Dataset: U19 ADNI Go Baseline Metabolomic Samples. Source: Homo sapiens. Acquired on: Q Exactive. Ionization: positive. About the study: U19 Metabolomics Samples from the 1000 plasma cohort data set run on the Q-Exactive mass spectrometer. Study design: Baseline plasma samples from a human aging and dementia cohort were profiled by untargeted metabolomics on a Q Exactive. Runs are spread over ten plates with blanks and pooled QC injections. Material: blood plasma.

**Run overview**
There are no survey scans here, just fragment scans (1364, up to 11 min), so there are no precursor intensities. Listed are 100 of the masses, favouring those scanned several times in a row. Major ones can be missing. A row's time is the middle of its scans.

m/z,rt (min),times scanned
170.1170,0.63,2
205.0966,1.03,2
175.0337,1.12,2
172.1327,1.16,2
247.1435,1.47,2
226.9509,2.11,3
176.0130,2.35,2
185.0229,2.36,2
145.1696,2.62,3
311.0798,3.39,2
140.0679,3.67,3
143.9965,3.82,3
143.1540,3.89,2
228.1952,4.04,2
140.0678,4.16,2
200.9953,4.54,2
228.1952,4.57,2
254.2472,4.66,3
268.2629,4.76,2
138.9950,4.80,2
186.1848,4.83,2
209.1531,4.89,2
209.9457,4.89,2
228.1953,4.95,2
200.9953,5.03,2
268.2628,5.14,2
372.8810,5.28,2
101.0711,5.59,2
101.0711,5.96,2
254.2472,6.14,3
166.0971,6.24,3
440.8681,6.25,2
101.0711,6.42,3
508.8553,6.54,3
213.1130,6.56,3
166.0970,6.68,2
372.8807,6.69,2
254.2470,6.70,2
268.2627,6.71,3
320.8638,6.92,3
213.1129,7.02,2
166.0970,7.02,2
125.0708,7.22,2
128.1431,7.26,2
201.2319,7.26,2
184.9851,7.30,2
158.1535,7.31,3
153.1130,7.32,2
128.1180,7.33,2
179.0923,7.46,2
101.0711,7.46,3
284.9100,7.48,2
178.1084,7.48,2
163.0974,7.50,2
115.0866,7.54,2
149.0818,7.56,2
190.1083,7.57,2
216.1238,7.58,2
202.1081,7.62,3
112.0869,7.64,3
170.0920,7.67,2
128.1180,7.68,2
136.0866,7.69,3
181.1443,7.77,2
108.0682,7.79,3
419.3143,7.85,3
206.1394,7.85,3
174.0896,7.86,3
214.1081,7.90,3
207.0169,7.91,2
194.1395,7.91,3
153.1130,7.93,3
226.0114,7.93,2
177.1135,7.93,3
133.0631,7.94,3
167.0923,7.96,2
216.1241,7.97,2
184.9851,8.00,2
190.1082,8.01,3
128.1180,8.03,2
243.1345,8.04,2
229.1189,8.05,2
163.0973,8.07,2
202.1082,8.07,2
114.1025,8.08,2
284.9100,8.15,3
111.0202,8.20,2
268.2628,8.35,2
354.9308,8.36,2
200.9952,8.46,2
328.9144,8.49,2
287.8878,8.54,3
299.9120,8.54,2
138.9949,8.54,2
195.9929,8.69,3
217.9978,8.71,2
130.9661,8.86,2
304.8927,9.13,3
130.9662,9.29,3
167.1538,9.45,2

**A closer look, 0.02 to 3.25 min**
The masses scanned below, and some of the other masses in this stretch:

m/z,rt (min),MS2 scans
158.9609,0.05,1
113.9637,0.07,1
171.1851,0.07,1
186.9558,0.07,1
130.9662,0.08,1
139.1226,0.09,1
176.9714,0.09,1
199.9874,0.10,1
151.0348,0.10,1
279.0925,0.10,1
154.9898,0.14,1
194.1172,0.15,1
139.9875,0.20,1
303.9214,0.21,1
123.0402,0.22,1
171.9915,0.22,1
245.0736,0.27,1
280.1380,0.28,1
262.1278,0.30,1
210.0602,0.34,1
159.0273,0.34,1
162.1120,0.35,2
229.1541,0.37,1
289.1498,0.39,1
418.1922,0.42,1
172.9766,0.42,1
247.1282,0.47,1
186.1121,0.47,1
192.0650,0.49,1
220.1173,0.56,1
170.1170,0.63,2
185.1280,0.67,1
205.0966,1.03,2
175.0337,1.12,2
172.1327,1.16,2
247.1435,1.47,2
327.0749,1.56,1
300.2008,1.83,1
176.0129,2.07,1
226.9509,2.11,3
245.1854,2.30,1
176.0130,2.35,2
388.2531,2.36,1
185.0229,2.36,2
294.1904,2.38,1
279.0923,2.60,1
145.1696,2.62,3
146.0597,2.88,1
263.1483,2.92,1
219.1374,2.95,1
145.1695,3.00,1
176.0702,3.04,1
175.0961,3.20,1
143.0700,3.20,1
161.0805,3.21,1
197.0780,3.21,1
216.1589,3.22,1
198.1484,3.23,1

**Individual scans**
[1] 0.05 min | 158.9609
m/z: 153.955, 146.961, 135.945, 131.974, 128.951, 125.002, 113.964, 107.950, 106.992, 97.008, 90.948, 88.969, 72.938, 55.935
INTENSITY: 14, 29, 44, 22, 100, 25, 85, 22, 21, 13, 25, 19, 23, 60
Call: Reads as inorganic or metal-containing ion.

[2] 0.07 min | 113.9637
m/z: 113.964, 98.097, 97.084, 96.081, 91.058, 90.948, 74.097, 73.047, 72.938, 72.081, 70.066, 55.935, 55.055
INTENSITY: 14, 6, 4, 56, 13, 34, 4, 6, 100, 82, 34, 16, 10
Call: Reads as iron adduct ion (FeC2H4NO+). A better scan would help confirm this.

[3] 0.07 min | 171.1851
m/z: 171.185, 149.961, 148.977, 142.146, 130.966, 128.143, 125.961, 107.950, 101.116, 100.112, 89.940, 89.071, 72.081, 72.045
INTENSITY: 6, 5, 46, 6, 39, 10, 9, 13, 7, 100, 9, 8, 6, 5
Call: C10H23N2+; most likely C10H22N2 as [M+H]+. No structure assigned. A better scan would help confirm this.
Peak assignments:
171.185 precursor
128.143 C8H18N+ (loss of C2H5N)
100.112 C6H14N+ (loss of C4H9N)
72.081 C4H10N+ (loss of C6H13N)
Chance of each structure for C10H22N2 [M+H]+:
N,N,N',N'-tetraethylethene-1,2-diamine, CCN(C=CN(CC)CC)CC: 0.16
not listed: 0.84

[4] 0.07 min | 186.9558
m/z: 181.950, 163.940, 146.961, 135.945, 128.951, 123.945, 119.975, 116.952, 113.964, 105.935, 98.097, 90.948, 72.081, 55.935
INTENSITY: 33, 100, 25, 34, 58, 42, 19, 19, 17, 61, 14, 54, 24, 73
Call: Reads as inorganic or metal-containing ion.

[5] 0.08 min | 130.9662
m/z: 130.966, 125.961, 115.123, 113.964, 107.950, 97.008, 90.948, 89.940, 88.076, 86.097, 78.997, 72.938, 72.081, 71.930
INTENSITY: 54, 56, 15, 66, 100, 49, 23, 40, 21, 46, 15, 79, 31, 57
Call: Reads as iron adduct ion (FeC2H5NO2+).

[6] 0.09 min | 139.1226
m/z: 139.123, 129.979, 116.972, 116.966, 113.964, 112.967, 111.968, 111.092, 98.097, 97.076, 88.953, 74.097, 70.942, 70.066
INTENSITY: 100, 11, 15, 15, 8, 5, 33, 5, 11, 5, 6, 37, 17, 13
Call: Tentative composition C8H15N2+. This spectrum alone may not be enough to confirm it.

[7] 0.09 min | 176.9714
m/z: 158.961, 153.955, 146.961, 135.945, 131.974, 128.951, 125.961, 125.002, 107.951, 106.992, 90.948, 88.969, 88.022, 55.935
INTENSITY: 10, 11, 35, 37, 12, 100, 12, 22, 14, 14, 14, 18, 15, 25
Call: Reads as inorganic or metal-containing ion.

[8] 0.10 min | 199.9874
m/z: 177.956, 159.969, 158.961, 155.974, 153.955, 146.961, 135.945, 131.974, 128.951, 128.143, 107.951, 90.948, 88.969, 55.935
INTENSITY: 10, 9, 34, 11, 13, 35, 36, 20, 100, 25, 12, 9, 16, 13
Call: Reads as inorganic or metal-containing ion.

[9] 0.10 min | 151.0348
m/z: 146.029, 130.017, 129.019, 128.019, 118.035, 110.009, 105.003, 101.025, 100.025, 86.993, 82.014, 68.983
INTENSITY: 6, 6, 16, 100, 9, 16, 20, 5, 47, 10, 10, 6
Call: Reads as magnesium adduct ion (MgC5H7N2O2+).

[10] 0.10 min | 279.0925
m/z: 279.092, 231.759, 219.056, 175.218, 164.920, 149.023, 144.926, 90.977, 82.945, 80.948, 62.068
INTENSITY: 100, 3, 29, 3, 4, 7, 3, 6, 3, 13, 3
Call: Composition C18H16OP+; not identified further. A better scan would help confirm this.

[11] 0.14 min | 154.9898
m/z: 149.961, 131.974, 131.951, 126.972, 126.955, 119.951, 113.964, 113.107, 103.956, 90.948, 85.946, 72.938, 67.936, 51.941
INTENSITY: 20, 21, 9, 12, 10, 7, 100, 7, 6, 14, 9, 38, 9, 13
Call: Reads as inorganic or metal-containing ion.

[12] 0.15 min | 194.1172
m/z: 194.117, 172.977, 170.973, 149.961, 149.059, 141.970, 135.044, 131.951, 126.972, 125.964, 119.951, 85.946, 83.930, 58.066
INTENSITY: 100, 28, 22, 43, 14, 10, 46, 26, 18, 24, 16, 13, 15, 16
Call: Tentative composition C11H16NO2+. A better scan would help confirm this. Much of the strong signal is not assigned to this ion.

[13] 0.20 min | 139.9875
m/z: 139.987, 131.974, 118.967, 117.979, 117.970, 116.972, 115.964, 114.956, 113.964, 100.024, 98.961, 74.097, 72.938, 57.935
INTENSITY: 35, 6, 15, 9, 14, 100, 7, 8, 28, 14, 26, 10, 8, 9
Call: Reads as inorganic or metal-containing ion.

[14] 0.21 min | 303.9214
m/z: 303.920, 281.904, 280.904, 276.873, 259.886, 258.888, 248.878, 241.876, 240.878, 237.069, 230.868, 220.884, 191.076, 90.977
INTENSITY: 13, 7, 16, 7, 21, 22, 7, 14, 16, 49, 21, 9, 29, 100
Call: Reads as inorganic or metal-containing ion.

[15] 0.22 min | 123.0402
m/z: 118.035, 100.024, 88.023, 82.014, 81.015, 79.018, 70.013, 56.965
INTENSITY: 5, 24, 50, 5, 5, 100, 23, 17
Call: Reads as magnesium adduct ion (MgC4H7N2O+). A better scan would help confirm this.

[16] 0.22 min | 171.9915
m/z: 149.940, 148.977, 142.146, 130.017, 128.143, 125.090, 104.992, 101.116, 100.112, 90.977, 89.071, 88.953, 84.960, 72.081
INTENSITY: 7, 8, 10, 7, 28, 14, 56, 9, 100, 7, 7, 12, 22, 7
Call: No confident formula. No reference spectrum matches.

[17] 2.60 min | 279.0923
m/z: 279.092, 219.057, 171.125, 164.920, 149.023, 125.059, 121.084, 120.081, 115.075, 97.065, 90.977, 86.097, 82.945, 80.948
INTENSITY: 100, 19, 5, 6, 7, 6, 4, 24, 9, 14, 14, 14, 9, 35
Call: Fragments with one fitting formula: 120.081 C8H10N+, 86.097 C5H12N+. No confident formula. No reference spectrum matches.

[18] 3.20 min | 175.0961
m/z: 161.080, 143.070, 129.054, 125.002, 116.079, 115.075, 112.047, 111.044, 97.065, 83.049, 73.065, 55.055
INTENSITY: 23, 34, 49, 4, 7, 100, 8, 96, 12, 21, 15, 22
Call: [M+H]+ of C8H14O4, probably Dimethyl adipate, COC(=O)CCCCC(=O)OC.
Peak assignments:
161.080 C7H13O4+ (loss of CH2)
143.070 C7H11O3+ (loss of CH4O)
129.054 C6H9O3+ (loss of C2H6O)
115.075 C6H11O2+ (loss of C2H4O2)
111.044 C6H7O2+
97.065 C6H9O+ (loss of C2H6O3)
83.049 C5H7O+ (loss of C3H8O3)
73.065 C4H9O+
55.055 C4H7+
Chance of each structure for C8H14O4 [M+H]+:
Dimethyl adipate, COC(=O)CCCCC(=O)OC: 0.77
not listed: 0.23

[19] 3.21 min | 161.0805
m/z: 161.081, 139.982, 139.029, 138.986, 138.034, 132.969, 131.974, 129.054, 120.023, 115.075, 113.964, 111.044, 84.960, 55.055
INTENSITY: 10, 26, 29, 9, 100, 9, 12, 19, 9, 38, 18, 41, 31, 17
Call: Composition C7H13O4+; not identified further. May be an in-source fragment. Much of the strong signal is not assigned to this ion.

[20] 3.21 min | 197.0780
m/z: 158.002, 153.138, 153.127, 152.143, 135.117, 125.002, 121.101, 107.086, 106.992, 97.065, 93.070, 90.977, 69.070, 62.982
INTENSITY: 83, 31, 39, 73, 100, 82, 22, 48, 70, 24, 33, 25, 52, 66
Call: Appears at about the same time as scan 18, and the two masses fit one molecule, C8H14O4, as [M+H]+ there and [M+Na]+ here. So this ion is probably C8H14NaO4+.

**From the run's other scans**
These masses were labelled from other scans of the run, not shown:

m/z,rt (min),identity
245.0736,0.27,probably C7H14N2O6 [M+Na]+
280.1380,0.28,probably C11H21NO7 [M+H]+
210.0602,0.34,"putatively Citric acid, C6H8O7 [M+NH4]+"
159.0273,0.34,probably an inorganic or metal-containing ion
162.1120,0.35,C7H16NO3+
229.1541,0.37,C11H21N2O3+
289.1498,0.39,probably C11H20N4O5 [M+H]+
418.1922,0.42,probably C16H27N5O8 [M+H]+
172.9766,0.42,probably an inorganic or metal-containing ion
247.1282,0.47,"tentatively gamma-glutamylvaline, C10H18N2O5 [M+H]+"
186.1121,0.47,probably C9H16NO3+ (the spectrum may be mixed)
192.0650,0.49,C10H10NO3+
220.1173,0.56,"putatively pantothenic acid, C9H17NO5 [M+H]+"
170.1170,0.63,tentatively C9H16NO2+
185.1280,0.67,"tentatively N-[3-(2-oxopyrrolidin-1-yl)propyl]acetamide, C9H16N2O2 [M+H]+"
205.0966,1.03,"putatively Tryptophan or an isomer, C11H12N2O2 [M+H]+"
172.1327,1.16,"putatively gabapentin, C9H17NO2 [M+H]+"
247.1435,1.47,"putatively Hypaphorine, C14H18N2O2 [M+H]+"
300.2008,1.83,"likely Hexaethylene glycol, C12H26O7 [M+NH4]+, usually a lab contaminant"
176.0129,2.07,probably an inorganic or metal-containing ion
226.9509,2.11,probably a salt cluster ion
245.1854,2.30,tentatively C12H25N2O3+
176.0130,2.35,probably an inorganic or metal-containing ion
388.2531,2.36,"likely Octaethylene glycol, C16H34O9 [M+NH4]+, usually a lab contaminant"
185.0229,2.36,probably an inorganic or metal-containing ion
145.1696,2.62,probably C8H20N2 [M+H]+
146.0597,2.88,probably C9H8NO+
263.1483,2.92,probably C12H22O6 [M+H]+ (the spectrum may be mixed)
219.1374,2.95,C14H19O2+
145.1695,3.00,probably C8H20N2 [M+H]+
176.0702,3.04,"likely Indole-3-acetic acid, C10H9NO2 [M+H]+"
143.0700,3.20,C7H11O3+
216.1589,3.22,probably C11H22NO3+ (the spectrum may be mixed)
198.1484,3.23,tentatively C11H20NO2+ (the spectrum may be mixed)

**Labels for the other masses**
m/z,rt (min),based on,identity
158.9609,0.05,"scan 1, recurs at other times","probably an inorganic or metal-containing ion (perhaps background, or a peak's tail)"
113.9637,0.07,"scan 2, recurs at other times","probably an iron adduct ion (perhaps background, or a peak's tail)"
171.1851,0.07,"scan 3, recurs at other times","probably C10H22N2 [M+H]+ (perhaps background, or a peak's tail)"
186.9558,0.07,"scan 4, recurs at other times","probably an inorganic or metal-containing ion (perhaps background, or a peak's tail)"
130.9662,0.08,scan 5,probably an iron adduct ion
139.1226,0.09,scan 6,tentatively C8H15N2+
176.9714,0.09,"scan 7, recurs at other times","probably an inorganic or metal-containing ion (perhaps background, or a peak's tail)"
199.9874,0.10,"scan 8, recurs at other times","probably an inorganic or metal-containing ion (perhaps background, or a peak's tail)"
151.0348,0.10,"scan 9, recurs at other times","probably a magnesium adduct ion (perhaps background, or a peak's tail)"
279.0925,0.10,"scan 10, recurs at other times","probably C18H16OP+ (perhaps background, or a peak's tail)"
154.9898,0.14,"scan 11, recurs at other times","probably an inorganic or metal-containing ion (perhaps background, or a peak's tail)"
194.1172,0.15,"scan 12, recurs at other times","tentatively C11H16NO2+ (the spectrum may be mixed) (perhaps background, or a peak's tail)"
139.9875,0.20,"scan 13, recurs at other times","probably an inorganic or metal-containing ion (perhaps background, or a peak's tail)"
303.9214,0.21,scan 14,probably an inorganic or metal-containing ion
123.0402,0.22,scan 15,probably a magnesium adduct ion
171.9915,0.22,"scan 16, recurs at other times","unassigned (perhaps background, or a peak's tail)"
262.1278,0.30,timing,probably [M+H-H2O]+ of the molecule that gives 280.1380 (C11H21NO7)
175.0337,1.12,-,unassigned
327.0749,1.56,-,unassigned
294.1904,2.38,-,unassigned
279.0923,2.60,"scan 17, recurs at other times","unassigned (perhaps background, or a peak's tail)"
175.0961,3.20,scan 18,"likely Dimethyl adipate, C8H14O4 [M+H]+, usually a lab contaminant"
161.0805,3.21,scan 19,probably C7H13O4+ (the spectrum may be mixed)
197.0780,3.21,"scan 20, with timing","probably [M+Na]+ of the molecule that gives 175.0961 (likely Dimethyl adipate), usually a lab contaminant"

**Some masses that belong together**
- At 0.28 min, 2 masses probably come from one molecule, C11H21NO7: 280.1380 [M+H]+ and 262.1278 [M+H-H2O]+.
- At 3.20 min, 2 masses probably come from one molecule, likely Dimethyl adipate (C8H14O4), usually a lab contaminant: 175.0961 [M+H]+ and 197.0780 [M+Na]+.